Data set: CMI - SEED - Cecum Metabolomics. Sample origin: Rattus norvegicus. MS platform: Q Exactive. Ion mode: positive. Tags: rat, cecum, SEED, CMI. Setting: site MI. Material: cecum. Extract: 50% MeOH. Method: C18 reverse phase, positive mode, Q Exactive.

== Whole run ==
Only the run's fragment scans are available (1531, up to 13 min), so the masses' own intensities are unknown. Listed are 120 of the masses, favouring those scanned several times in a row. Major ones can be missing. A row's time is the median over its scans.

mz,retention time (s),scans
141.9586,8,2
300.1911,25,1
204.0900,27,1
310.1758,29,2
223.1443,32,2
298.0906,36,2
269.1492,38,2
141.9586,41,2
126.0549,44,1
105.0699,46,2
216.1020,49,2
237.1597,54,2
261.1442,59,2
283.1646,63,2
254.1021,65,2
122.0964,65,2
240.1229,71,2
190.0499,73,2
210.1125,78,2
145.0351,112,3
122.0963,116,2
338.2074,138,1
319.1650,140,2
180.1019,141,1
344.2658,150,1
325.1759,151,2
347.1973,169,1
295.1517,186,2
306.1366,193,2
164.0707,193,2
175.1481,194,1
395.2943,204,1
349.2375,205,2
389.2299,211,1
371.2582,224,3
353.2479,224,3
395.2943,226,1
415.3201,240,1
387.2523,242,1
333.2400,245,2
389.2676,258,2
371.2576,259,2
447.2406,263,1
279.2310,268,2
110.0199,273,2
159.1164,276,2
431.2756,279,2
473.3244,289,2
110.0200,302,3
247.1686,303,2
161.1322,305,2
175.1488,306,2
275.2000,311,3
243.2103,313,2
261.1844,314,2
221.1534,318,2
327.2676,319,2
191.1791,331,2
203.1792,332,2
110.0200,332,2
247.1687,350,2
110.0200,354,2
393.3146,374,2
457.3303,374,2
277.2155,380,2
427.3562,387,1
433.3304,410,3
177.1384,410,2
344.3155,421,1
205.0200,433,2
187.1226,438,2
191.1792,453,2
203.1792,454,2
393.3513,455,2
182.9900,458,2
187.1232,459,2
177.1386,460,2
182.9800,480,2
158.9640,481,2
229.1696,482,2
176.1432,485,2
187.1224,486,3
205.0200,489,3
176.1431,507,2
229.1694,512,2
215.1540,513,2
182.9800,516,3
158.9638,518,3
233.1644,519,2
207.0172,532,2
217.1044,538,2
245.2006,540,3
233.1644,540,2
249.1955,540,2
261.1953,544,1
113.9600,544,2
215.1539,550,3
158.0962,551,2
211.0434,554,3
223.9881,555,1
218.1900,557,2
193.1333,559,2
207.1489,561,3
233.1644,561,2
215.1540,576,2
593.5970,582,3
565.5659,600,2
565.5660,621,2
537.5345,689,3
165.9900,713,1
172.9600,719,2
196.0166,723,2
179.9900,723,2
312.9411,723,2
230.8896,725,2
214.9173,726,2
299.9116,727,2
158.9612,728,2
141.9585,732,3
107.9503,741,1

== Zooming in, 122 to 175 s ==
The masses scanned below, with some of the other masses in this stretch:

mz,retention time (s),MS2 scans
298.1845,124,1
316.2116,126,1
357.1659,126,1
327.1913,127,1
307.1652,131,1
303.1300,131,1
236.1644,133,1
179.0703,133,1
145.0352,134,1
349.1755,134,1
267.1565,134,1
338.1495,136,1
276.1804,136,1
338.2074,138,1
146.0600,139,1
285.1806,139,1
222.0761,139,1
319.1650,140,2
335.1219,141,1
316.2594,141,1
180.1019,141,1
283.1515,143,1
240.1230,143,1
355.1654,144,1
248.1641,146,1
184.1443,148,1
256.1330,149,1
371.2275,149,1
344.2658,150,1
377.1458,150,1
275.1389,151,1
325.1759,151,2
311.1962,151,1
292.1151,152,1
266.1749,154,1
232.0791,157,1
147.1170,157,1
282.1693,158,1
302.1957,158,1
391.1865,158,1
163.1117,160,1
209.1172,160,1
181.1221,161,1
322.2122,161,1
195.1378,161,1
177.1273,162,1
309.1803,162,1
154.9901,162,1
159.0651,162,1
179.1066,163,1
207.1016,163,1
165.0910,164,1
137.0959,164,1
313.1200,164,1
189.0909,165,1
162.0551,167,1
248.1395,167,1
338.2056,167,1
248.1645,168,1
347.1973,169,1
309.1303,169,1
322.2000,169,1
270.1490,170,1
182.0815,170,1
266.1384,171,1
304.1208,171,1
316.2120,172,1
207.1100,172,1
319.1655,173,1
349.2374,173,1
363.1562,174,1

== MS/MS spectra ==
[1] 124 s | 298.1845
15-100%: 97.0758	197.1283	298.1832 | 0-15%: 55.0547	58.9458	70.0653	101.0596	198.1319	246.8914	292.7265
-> Low-mass fragments fit 101.0596 C5H9O2+, 97.0758 C5H9N2+, 70.0653 C4H8N+, 55.0547 C4H7+. No confident formula. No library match.

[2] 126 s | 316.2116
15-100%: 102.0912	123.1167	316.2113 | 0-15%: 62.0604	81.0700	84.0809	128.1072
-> C16H30NO5+; most likely C16H29NO5 as [M+H]+. No structure assigned. Likely class: Fatty Acyls.
Peak assignments: m/z 62.0604 C2H8NO+; m/z 81.0700 C6H9+; m/z 84.0809 C5H10N+; m/z 102.0912 C5H12NO+; m/z 123.1167 C9H15+; m/z 316.2113 C16H30NO5+ precursor
Chance of each structure for C16H29NO5 [M+H]+: COC(=O)CCC(=O)OCCN1C(C)(C)CC(O)CC1(C)C: 0.11; CC1(C)CC(OC(=O)CCCC(=O)O)CC(C)(C)N1CCO (in silico): 0.03; COC(=O)CCC(=O)OC1CC(C)(C)N(CCO)C(C)(C)C1 (in silico): 0.03; other: 0.83

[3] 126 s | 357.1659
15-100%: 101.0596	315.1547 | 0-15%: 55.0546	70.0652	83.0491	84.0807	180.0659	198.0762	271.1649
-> Neutral losses: C2H2O to 315.1547. Low-mass fragments fit 101.0596 C5H9O2+, 55.0546 C4H7+. Tentative formulas, best first: C16H25N2O7+, score 0.35. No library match.

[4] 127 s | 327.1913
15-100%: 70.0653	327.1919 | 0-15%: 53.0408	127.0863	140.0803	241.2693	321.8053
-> Low-mass fragments fit 127.0863 C6H11N2O+, 70.0653 C4H8N+. Possible markers: 70.0653 (proline immonium). No confident formula. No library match.

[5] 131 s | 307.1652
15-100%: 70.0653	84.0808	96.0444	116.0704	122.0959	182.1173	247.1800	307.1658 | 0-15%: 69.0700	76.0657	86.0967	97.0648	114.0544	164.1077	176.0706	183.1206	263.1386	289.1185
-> C16H23N2O4+; most likely C16H22N2O4 as [M+H]+. No structure assigned. A better scan would help confirm this.
Peak assignments: m/z 69.0700 C5H9+; m/z 70.0653 C4H8N+; m/z 84.0808 C5H10N+; m/z 86.0967 C5H12N+; m/z 96.0444 C5H6NO+; m/z 97.0648 C6H9O+; m/z 114.0544 C5H8NO2+; m/z 116.0704 C5H10NO2+; m/z 122.0959 C8H12N+; m/z 164.1077 C10H14NO+; m/z 176.0706 C10H10NO2+; m/z 182.1173 C10H16NO2+; m/z 263.1386 C14H19N2O3+ (C2H4O lost); m/z 307.1658 C16H23N2O4+ precursor

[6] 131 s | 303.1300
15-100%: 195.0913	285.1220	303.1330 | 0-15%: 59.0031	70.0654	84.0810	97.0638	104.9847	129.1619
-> Low-mass fragments fit 84.0810 C5H10N+, 70.0654 C4H8N+. No confident formula. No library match.

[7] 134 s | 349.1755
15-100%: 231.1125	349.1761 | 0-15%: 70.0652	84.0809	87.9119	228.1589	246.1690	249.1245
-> Tentative formulas, best first: C18H25N2O5+, score 0.67. Top candidate: [M+H]+ of C18H24N2O5. Under C18H25N2O5+: fragments: 231.1125 C13H15N2O2+, 228.1589 C12H22NO3+, 84.0809 C5H10N+, 70.0652 C4H8N+. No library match.

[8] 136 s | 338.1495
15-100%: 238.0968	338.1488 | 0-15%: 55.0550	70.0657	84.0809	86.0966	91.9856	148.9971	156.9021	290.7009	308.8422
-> Tentative composition C19H20N3O3+.
Peak assignments: m/z 55.0550 C4H7+; m/z 70.0657 C4H8N+; m/z 84.0809 C5H10N+; m/z 86.0966 C5H12N+; m/z 238.0968 C14H12N3O+; m/z 338.1488 C19H20N3O3+ precursor

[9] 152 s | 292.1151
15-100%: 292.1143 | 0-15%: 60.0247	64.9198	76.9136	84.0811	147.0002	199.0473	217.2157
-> Tentative composition C13H19NNaO5+. Another ion of the same compound would help confirm this.

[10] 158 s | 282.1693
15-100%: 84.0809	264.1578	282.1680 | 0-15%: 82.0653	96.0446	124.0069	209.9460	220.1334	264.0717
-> Ion formula C15H24NO4+; adduct and structure open.

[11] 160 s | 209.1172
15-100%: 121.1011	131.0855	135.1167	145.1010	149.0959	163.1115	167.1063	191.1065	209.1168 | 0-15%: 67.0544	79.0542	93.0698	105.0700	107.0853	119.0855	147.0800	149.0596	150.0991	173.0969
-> Tentatively 12-hydroxyjasmonic acid, O=C(O)CC1CCC(=O)C1CC=CCCO or a related isomer (C12H18O4, [M+H-H2O]+).
Peak assignments: m/z 67.0544 C5H7+; m/z 107.0853 C8H11+; m/z 119.0855 C9H11+ (C3H6O3 lost); m/z 121.1011 C9H13+ (C3H4O3 lost); m/z 131.0855 C10H11+ (C2H6O3 lost); m/z 135.1167 C10H15+ (C2H2O3 lost); m/z 145.1010 C11H13+ (CH2O2 + H2O lost); m/z 147.0800 C10H11O+ (C2H6O2 lost); m/z 149.0596 C9H9O2+ (C3H8O lost); m/z 149.0959 C10H13O+ (C2H4O2 lost); m/z 163.1115 C11H15O+ (CH2O2 lost); m/z 167.1063 C10H15O2+ (C2H2O lost); m/z 191.1065 C12H15O2+ (H2O lost); m/z 209.1168 C12H17O3+ precursor
Chance of each structure for C12H18O4 [M+H-H2O]+: 12-hydroxyjasmonic acid, O=C(O)CC1CCC(=O)C1CC=CCCO: 0.22; 4'-hydroxyjasmonic acid, CC(O)C=CCC1C(=O)CCC1CC(=O)O: 0.06; other: 0.72

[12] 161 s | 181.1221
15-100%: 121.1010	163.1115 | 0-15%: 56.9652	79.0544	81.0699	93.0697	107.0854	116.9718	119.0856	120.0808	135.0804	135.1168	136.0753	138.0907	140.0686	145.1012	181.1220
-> C11H17O2+; most likely C11H16O2 as [M+H]+. No structure assigned.
Peak assignments: m/z 79.0544 C6H7+; m/z 81.0699 C6H9+; m/z 93.0697 C7H9+ (C4H8O2 lost); m/z 119.0856 C9H11+ (C2H6O2 lost); m/z 121.1010 C9H13+ (C2H4O2 lost); m/z 135.0804 C9H11O+ (C2H6O lost); m/z 135.1168 C10H15+ (CH2O2 lost); m/z 145.1012 C11H13+ (2 H2O lost); m/z 163.1115 C11H15O+ (H2O lost); m/z 181.1220 C11H17O2+ precursor

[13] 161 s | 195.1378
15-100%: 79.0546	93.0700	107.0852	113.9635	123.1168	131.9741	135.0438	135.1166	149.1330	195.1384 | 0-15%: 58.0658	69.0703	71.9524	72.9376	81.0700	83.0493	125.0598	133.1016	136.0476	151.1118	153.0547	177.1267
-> C12H19O2+; most likely C12H18O2 as [M+H]+. No structure assigned.
Peak assignments: m/z 69.0703 C5H9+; m/z 79.0546 C6H7+; m/z 81.0700 C6H9+; m/z 83.0493 C5H7O+; m/z 93.0700 C7H9+; m/z 107.0852 C8H11+ (C4H8O2 lost); m/z 123.1168 C9H15+ (C3H4O2 lost); m/z 125.0598 C7H9O2+ (C5H10 lost); m/z 133.1016 C10H13+ (C2H6O2 lost); m/z 135.1166 C10H15+ (C2H4O2 lost); m/z 149.1330 C11H17+ (CH2O2 lost); m/z 151.1118 C10H15O+ (C2H4O lost); m/z 177.1267 C12H17O+ (H2O lost); m/z 195.1384 C12H19O2+ precursor
Chance of each structure for C12H18O2 [M+H]+: C=C(C)C1CC=C(C)C(OC(C)=O)C1: 0.41; other: 0.59

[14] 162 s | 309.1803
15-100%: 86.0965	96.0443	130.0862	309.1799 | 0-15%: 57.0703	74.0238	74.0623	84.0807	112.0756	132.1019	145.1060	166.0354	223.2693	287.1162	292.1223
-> C16H25N2O4+; most likely C16H24N2O4 as [M+H]+. No structure assigned. A better scan would help confirm this.
Peak assignments: m/z 57.0703 C4H9+; m/z 74.0238 C2H4NO2+; m/z 84.0807 C5H10N+; m/z 86.0965 C5H12N+; m/z 96.0443 C5H6NO+; m/z 112.0756 C6H10NO+; m/z 130.0862 C6H12NO2+; m/z 132.1019 C6H14NO2+; m/z 309.1799 C16H25N2O4+ precursor
Chance of each structure for C16H24N2O4 [M+H]+: CCCCCC=Cc1cn(C2CCC(CO)O2)c(=O)[nH]c1=O: 0.17; other: 0.83

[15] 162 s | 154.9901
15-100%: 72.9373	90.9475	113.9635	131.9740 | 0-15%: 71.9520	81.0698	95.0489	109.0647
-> Reads as inorganic or metal-containing ion.

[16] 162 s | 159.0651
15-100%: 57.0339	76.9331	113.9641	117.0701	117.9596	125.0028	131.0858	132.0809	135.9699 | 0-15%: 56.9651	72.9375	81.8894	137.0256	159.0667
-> Reads as inorganic or metal-containing ion. A better scan would help confirm this.

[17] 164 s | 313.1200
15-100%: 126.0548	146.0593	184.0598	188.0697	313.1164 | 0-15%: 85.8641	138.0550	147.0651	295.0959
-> Low-mass fragments fit 138.0550 C7H8NO2+, 126.0548 C6H8NO2+. Tentative formulas, best first: C14H21N2O4S+, score 0.10. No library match.

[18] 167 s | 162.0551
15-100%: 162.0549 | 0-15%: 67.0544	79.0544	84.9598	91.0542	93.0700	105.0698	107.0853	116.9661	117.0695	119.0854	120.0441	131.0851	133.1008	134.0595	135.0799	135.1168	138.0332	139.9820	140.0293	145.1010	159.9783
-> Tentative composition C9H8NO2+.

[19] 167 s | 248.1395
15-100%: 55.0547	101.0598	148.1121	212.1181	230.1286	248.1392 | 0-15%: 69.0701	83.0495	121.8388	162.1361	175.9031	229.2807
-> Tentative composition C13H18N3O2+. A better scan would help confirm this.
Peak assignments: m/z 55.0547 C4H7+; m/z 69.0701 C5H9+; m/z 83.0495 C5H7O+; m/z 101.0598 C5H9O2+; m/z 148.1121 C10H14N+; m/z 212.1181 C13H14N3+ (2 H2O lost); m/z 230.1286 C13H16N3O+ (H2O lost); m/z 248.1392 C13H18N3O2+ precursor

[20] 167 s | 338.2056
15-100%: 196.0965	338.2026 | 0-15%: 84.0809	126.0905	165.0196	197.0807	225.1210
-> Low-mass fragments fit 84.0809 C5H10N+. Tentative formulas, best first: C17H28N3O4+, score 0.11. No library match.

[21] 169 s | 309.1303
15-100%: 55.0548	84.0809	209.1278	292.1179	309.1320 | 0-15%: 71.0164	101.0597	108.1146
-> Low-mass fragments fit 101.0597 C5H9O2+, 84.0809 C5H10N+, 55.0548 C4H7+. Possible markers: 84.0809 (lysine or pipecolate immonium). No confident formula. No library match.

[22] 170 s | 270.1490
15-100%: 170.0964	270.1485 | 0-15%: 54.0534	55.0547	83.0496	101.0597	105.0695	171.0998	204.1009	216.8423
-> C17H20NO2+; most likely C17H20NO2 as [M]+. No structure assigned.
Peak assignments: m/z 55.0547 C4H7+; m/z 83.0496 C5H7O+; m/z 101.0597 C5H9O2+; m/z 170.0964 C12H12N+; m/z 204.1009 C12H14NO2+ (C5H6 lost); m/z 270.1485 C17H20NO2+ precursor
Chance of each structure for C17H20NO2 [M]+: O=C(O)CCCC[n+]1ccc(Cc2ccccc2)cc1 (in silico): 0.09; O=C(O)CCCC[n+]1cccc(Cc2ccccc2)c1 (in silico): 0.08; other: 0.83

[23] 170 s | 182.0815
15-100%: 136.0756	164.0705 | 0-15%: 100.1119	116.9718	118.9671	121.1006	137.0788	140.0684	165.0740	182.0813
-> C9H12NO3+; most likely C9H11NO3 as [M+H]+. No structure assigned.
Peak assignments: m/z 136.0756 C8H10NO+ (CH2O2 lost); m/z 164.0705 C9H10NO2+ (H2O lost); m/z 182.0813 C9H12NO3+ precursor
Chance of each structure for C9H11NO3 [M+H]+: Tyrosine, NC(Cc1ccc(O)cc1)C(=O)O: 0.13; other: 0.87

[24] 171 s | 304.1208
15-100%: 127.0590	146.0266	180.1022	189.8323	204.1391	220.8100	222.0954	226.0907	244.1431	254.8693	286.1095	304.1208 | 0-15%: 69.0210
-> Ion formula C13H22NO5S+; adduct and structure open. A better scan would help confirm this.

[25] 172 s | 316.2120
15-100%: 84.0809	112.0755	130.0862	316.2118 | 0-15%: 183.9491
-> C16H30NO5+; most likely C16H29NO5 as [M+H]+. No structure assigned.
Peak assignments: m/z 84.0809 C5H10N+; m/z 112.0755 C6H10NO+; m/z 130.0862 C6H12NO2+; m/z 316.2118 C16H30NO5+ precursor

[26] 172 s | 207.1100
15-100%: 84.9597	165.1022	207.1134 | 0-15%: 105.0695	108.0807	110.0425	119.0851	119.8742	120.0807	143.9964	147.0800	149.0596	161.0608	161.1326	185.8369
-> C11H15N2O2+; most likely C11H14N2O2 as [M+H]+. No structure assigned.
Peak assignments: m/z 108.0807 C7H10N+ (C4H5NO2 lost); m/z 119.0851 C9H11+ (C2H4N2O2 lost); m/z 147.0800 C10H11O+ (CH4N2O lost); m/z 149.0596 C9H9O2+ (C2H6N2 lost); m/z 165.1022 C9H13N2O+ (C2H2O lost); m/z 207.1134 C11H15N2O2+ precursor

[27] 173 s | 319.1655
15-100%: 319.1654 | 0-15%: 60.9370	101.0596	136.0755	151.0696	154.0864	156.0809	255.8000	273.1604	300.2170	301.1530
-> Neutral losses: CH2O2 to 273.1604. Tentative formulas, best first: C17H23N2O4+, score 0.86. Top candidate: [M+H]+ of C17H22N2O4. Under C17H23N2O4+: fragments: 301.1530 C17H21N2O3+, 273.1604 C16H21N2O2+, 156.0809 C11H10N+, 154.0864 C8H12NO2+, 136.0755 C8H10NO+, 101.0596 C5H9O2+. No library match.

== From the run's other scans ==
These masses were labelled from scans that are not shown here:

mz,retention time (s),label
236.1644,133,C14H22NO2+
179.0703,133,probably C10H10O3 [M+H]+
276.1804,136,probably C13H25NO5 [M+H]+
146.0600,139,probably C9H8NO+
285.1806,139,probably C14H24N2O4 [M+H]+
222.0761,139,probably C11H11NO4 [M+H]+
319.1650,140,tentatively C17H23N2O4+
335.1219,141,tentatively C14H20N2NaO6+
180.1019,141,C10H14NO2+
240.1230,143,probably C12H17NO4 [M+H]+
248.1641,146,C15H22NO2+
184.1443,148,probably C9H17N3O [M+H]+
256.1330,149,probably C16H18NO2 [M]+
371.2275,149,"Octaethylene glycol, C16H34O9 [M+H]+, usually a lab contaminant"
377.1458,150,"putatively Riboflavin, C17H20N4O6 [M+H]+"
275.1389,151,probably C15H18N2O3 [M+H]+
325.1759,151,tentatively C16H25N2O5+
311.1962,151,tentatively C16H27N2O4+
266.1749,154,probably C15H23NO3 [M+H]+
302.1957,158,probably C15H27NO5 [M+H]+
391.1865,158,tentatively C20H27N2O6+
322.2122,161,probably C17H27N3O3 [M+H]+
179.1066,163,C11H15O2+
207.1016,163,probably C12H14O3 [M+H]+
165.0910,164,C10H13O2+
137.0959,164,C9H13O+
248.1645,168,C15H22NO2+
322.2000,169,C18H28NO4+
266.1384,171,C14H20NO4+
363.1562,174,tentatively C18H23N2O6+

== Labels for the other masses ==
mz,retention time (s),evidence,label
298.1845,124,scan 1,unassigned
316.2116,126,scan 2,probably C16H29NO5 [M+H]+
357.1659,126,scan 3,unassigned
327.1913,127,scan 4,unassigned
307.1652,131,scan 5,probably C16H22N2O4 [M+H]+
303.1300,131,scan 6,unassigned
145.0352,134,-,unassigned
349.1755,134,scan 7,unassigned
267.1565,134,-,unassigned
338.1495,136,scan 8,tentatively C19H20N3O3+
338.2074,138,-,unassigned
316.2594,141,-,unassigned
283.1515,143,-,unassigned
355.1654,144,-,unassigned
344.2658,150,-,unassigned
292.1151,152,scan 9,tentatively C13H19NNaO5+
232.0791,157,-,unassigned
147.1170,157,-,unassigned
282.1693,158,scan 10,probably C15H24NO4+
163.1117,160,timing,probably [M+H-H2O]+ of the molecule that gives 181.1221 (C11H16O2)
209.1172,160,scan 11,"tentatively 12-hydroxyjasmonic acid or an isomer, C12H18O4 [M+H-H2O]+"
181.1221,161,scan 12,probably C11H16O2 [M+H]+
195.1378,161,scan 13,probably C12H18O2 [M+H]+
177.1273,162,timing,probably [M+H-H2O]+ of the molecule that gives 195.1378 (C12H18O2)
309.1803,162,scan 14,probably C16H24N2O4 [M+H]+
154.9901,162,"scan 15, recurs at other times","probably an inorganic or metal-containing ion (perhaps background, or a peak's tail)"
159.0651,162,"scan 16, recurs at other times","probably an inorganic or metal-containing ion (perhaps background, or a peak's tail)"
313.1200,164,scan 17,unassigned
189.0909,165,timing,probably [M+H-H2O]+ of the molecule that gives 207.1016 (C12H14O3)
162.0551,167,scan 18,tentatively C9H8NO2+
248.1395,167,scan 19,tentatively C13H18N3O2+
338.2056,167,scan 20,unassigned
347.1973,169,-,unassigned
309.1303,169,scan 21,unassigned
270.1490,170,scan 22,probably C17H20NO2 [M]+
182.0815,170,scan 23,probably C9H11NO3 [M+H]+
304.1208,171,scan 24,probably C13H22NO5S+
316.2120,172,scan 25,probably C16H29NO5 [M+H]+
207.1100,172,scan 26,probably C11H14N2O2 [M+H]+
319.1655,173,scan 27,unassigned
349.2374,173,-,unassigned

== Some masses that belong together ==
- At 161 s, 2 masses probably come from one molecule, C11H16O2: 181.1221 [M+H]+ and 163.1117 [M+H-H2O]+.
- At 161 s, 2 masses probably come from one molecule, C12H18O2: 195.1378 [M+H]+ and 177.1273 [M+H-H2O]+.
- At 163 s, 2 masses probably come from one molecule, C12H14O3: 207.1016 [M+H]+ and 189.0909 [M+H-H2O]+.